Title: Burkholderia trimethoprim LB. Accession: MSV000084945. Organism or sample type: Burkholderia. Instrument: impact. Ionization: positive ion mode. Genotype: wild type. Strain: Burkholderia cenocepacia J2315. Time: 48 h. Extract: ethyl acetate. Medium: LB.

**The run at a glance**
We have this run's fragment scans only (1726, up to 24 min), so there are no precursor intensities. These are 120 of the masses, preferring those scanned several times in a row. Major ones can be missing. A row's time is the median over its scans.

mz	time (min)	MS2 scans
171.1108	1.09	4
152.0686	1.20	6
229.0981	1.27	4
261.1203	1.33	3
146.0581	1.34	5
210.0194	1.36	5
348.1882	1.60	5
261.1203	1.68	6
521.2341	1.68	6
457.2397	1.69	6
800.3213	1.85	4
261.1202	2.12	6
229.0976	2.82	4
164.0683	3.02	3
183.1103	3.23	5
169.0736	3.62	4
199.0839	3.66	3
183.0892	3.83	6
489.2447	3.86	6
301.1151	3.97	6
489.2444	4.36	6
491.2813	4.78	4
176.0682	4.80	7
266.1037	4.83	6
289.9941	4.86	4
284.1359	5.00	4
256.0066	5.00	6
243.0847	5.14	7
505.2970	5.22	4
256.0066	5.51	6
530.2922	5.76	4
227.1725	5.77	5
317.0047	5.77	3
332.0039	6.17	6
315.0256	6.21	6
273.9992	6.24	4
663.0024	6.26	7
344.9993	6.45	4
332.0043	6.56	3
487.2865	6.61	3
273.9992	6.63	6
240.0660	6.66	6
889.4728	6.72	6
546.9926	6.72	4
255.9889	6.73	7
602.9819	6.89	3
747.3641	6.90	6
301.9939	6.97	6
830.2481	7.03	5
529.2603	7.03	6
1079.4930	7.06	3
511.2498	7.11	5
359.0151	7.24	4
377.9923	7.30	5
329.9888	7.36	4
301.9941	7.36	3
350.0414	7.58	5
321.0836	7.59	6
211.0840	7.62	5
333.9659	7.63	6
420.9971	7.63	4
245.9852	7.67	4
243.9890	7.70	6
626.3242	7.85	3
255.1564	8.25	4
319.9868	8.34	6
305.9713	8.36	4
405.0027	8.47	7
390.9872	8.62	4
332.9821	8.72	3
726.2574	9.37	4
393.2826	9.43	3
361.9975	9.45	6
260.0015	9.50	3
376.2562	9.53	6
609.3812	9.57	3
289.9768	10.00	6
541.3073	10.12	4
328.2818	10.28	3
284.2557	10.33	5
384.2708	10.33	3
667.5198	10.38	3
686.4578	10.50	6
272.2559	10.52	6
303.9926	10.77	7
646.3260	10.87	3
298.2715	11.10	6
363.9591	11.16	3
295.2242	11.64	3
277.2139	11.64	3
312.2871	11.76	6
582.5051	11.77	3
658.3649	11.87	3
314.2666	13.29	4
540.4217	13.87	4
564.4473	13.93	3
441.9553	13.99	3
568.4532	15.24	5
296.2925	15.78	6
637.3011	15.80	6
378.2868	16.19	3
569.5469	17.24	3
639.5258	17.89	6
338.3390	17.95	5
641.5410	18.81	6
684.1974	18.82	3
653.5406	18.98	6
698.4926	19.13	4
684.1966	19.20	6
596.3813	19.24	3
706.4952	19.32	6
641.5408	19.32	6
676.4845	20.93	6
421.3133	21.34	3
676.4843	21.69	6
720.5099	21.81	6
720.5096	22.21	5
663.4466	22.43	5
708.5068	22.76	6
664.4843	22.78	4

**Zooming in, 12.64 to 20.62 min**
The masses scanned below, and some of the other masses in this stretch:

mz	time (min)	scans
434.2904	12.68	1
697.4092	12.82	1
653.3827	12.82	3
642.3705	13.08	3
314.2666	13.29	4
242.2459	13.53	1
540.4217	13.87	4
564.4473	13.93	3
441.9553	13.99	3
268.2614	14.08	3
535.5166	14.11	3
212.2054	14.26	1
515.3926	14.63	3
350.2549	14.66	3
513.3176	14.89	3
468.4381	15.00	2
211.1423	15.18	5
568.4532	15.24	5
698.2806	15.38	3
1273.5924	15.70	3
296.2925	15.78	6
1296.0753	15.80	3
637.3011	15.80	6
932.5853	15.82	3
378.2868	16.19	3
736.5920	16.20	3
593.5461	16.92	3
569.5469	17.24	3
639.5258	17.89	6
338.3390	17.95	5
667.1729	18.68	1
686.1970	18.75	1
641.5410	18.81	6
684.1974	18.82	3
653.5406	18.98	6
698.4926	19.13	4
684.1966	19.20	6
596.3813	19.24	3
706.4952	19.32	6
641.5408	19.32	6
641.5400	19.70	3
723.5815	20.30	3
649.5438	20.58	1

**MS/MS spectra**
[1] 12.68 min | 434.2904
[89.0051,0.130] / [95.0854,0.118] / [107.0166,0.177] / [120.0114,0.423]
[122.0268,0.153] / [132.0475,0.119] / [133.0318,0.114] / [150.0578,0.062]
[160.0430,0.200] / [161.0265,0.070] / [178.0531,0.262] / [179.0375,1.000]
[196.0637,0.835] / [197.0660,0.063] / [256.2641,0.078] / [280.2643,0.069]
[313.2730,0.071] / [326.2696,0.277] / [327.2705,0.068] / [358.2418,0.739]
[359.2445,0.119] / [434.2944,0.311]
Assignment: Ion C22H44NO5S+, likely [M+H]+ of C22H43NO5S; structure open.
Assigned peaks: 434.2944 C22H44NO5S+ (precursor) | 358.2418 C19H36NO3S+ (C3H8O2 lost) | 326.2696 C19H36NO3+ | 313.2730 C19H37O3+ | 196.0637 C6H14NO4S+ | 179.0375 C6H11O4S+ | 178.0531 C6H12NO3S+ | 161.0265 C6H9O3S+ | 160.0430 C6H10NO2S+ | 150.0578 C5H12NO2S+ | 133.0318 C5H9O2S+ | 132.0475 C5H10NOS+ | 122.0268 C3H8NO2S+ | 120.0114 C3H6NO2S+ | 107.0166 C3H7O2S+ | 95.0854 C7H11+ | 89.0051 C3H5OS+
Candidates for C22H43NO5S [M+H]+, with the chance of each: 0.50 CCCCCCCCCCCCCCCC(=O)NC(CSCC(O)CO)C(=O)O | 0.09 CCCCCCCCCCCCCCCC(=O)NC(CSC(CO)CO)C(=O)O | 0.41 something else

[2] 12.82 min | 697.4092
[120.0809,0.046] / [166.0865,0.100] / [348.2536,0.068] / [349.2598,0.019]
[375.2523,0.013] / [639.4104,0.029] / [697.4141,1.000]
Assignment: Low-mass fragments fit 166.0865 C9H12NO2+, 120.0809 C8H10N+. Possible markers: 120.0809 (phenylalanine immonium).

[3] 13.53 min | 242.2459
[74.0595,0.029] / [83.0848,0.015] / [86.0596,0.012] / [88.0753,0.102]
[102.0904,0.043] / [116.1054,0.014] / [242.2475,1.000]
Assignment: Ion C15H32NO+, likely [M+H]+ of C15H31NO; structure open.
Assigned peaks: 242.2475 C15H32NO+ (precursor) | 102.0904 C5H12NO+ | 88.0753 C4H10NO+ | 86.0596 C4H8NO+ | 83.0848 C6H11+ | 74.0595 C3H8NO+
Candidates for C15H31NO [M+H]+, with the chance of each: 0.47 Pentadecanamide, CCCCCCCCCCCCCCC(N)=O | 0.53 something else

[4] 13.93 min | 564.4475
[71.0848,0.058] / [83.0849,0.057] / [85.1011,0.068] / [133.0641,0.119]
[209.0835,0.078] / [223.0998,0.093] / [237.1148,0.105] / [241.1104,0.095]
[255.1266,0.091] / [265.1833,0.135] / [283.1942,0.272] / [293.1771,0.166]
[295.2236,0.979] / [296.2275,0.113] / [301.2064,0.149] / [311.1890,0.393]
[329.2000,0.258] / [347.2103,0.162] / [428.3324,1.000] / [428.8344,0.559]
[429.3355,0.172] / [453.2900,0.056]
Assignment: Low-mass fragments fit 85.1011 C6H13+, 83.0849 C6H11+, 71.0848 C5H11+.

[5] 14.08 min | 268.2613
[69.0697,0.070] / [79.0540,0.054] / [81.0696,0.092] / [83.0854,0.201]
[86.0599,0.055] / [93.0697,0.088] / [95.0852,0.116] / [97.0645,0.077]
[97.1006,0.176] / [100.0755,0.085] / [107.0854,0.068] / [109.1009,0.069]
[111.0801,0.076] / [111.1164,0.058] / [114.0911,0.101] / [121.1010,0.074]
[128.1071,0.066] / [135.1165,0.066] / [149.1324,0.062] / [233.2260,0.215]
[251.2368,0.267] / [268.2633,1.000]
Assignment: Ion formula C17H34NO+; adduct and structure open.
Assigned peaks: 268.2633 C17H34NO+ (precursor) | 251.2368 C17H31O+ (NH3 lost) | 233.2260 C17H29+ (H2O + NH3 lost) | 135.1165 C10H15+ | 128.1071 C7H14NO+ | 121.1010 C9H13+ | 114.0911 C6H12NO+ | 111.1164 C8H15+ | 111.0801 C7H11O+ | 109.1009 C8H13+ | 107.0854 C8H11+ | 100.0755 C5H10NO+ | 97.1006 C7H13+ | 97.0645 C6H9O+ | 95.0852 C7H11+ | 93.0697 C7H9+ | 86.0599 C4H8NO+ | 83.0854 C6H11+ | 81.0696 C6H9+ | 79.0540 C6H7+ | 69.0697 C5H9+

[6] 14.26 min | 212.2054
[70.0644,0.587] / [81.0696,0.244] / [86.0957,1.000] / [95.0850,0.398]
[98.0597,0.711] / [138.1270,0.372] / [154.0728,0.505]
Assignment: Not annotated.

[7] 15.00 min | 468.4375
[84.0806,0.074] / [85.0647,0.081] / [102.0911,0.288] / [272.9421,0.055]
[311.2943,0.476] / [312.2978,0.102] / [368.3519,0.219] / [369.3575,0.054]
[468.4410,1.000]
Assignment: Tentatively CCCCCCCCCCCCCCCCCC(=O)OCCN1C(C)(C)CC(O)CC1(C)C or a related isomer (C29H57NO3, [M+H]+).
Assigned peaks: 468.4410 C29H58NO3+ (precursor) | 368.3519 C23H46NO2+ | 311.2943 C20H39O2+ | 102.0911 C5H12NO+ | 85.0647 C5H9O+ | 84.0806 C5H10N+

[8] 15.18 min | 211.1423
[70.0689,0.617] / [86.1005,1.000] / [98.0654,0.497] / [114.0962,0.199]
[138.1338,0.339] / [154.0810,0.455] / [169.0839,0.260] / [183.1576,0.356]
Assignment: Ion formula C11H19N2O2+; adduct and structure open.

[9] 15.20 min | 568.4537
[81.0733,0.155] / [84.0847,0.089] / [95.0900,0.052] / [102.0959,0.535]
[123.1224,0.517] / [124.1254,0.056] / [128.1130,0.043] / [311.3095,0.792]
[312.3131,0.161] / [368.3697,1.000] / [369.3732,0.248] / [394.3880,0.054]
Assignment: Tentative composition C33H62NO6+. A better scan would help confirm this. Some main peaks are unassigned, so the spectrum may be mixed.

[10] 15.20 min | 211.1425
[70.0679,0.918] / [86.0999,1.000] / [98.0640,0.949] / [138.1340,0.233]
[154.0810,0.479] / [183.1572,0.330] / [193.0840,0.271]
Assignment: Ion C11H19N2O2+, likely [M+H]+ of C11H18N2O2; structure open.

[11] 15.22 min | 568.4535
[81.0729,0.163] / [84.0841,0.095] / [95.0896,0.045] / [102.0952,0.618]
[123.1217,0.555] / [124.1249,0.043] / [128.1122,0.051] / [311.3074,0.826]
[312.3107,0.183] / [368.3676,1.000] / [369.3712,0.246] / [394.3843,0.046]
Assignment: Ion formula C33H62NO6+; adduct and structure open. A better scan would help confirm this. Some main peaks are unassigned, so the spectrum may be mixed.

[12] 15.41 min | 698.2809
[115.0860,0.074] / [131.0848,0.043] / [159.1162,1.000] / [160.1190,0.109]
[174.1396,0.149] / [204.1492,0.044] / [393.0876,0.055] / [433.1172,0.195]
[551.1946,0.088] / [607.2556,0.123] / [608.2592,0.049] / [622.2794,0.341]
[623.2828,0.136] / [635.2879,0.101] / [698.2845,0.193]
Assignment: Low-mass fragments fit 159.1162 C12H15+, 115.0860 C5H11N2O+.

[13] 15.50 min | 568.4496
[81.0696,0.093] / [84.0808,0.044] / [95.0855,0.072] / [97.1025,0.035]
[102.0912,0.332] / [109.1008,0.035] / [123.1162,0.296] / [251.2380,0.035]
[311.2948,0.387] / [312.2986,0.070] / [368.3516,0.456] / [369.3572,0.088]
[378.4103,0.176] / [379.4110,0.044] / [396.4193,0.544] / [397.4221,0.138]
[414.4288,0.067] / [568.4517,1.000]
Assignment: Low-mass fragments fit 123.1162 C9H15+, 109.1008 C8H13+, 102.0912 C5H12NO+, 95.0855 C7H11+, 84.0808 C5H10N+, 81.0696 C6H9+. Tentative formulas, best first: C31H63NNaO6+ 0.10.

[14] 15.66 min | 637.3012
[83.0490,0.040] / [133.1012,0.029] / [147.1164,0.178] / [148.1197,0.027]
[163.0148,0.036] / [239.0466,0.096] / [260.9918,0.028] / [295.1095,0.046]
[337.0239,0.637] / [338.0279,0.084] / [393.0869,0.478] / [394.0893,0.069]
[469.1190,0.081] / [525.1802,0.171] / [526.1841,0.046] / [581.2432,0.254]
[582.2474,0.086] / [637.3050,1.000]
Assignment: Tentative composition C33H51O8P2+.
Assigned peaks: 637.3050 C33H51O8P2+ (precursor) | 581.2432 C29H43O8P2+ (C4H8 lost) | 525.1802 C25H35O8P2+ | 393.0869 C15H23O8P2+ | 295.1095 C15H20O4P+ | 260.9918 C5H11O8P2+ | 239.0466 C11H12O4P+ | 163.0148 C5H8O4P+ | 147.1164 C11H15+ | 133.1012 C10H13+ | 83.0490 C5H7O+
Candidates for C33H50O8P2 [M+H]+, with the chance of each: 0.47 CC(C)(C)c1ccc(OP2(=O)OCC3(CO2)COP(=O)(Oc2ccc(C(C)(C)C)cc2C(C)(C)C)OC3)c(C(C)(C)C)c1 | 0.53 something else

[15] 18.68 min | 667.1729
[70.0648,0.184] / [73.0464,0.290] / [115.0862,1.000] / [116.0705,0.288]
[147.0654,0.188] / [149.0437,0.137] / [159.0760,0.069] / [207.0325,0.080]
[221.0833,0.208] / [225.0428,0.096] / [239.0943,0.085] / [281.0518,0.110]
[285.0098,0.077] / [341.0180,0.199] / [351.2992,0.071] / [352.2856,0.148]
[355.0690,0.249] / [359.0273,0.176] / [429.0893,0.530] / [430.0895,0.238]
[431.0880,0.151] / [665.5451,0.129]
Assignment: Low-mass fragments fit 159.0760 C6H11N2O3+, 116.0705 C5H10NO2+, 115.0862 C5H11N2O+, 70.0648 C4H8N+. Possible markers: 70.0648 (proline immonium).

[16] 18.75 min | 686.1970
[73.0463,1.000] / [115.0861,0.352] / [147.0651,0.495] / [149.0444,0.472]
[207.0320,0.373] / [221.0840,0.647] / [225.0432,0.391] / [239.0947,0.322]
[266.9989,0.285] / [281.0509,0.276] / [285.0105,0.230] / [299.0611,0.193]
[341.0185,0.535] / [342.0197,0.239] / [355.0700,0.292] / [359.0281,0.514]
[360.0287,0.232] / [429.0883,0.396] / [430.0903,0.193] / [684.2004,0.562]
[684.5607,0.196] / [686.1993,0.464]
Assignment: Low-mass fragments fit 149.0444 C5H9O5+, 147.0651 C6H11O4+, 115.0861 C5H11N2O+.

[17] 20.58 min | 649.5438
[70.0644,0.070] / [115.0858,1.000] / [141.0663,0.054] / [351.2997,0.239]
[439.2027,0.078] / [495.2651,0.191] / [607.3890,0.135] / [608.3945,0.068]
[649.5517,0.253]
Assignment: Ion C39H73N2O5+, likely [M+H]+ of C39H72N2O5; structure open. Class: Carboxylic acids and derivatives.
Assigned peaks: 649.5517 C39H73N2O5+ (precursor) | 351.2997 C21H39N2O2+ | 141.0663 C6H9N2O2+ | 115.0858 C5H11N2O+ | 70.0644 C4H8N+
Candidates for C39H72N2O5 [M+H]+, with the chance of each: 0.48 CCCCCCC=CCCCCCCCCC(O)C(=O)OC(CCCCCCCCCCCCC)CC(=O)NC1CCCNC1=O | 0.06 CCCCCC=CCC=CCCCCCCCC(=O)OC(CCCCCCCC)CCCCCCC(=O)NC(CCCN)C(=O)O | 0.05 CCCCCCCCCCCCCC(CC(=O)NC1CCCN=C1O)OC(=O)CCCCCCCC=CCC(O)CCCCCC (in silico) | 0.41 something else

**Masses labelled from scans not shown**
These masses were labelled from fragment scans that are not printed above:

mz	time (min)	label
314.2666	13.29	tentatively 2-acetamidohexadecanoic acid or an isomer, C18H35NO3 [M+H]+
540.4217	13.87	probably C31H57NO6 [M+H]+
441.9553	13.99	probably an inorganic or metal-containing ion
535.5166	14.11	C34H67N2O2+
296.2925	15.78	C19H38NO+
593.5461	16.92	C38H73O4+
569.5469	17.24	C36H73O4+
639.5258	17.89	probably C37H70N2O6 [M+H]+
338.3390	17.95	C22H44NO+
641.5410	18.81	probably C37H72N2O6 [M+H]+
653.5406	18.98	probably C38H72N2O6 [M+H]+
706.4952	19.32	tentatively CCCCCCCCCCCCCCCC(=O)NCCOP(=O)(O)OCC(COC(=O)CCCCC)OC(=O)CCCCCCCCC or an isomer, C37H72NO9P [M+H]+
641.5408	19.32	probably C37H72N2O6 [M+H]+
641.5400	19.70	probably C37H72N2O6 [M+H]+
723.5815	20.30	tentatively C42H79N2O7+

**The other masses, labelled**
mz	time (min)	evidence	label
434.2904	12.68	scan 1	probably C22H43NO5S [M+H]+
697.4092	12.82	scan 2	not assigned
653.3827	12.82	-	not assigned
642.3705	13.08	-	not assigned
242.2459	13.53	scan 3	probably C15H31NO [M+H]+
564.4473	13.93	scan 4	not assigned
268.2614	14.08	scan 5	C17H34NO+
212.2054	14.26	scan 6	not assigned
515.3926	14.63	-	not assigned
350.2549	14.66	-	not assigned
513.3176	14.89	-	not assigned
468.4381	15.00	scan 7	tentatively CCCCCCCCCCCCCCCCCC(=O)OCCN1C(C)(C)CC(O)CC1(C)C or an isomer, C29H57NO3 [M+H]+, usually a lab contaminant
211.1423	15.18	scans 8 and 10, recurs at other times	probably C11H18N2O2 [M+H]+ (perhaps background, or a peak's tail)
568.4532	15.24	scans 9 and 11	tentatively C33H62NO6+ (the spectrum may be mixed)
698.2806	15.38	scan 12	not assigned
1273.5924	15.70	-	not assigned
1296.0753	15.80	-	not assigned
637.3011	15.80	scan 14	tentatively C33H51O8P2+
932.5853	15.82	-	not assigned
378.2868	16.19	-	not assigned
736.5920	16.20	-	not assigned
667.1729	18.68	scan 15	not assigned
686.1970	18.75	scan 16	not assigned
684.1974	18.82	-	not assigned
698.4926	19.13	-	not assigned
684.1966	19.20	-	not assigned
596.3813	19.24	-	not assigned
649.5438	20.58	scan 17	probably C39H72N2O5 [M+H]+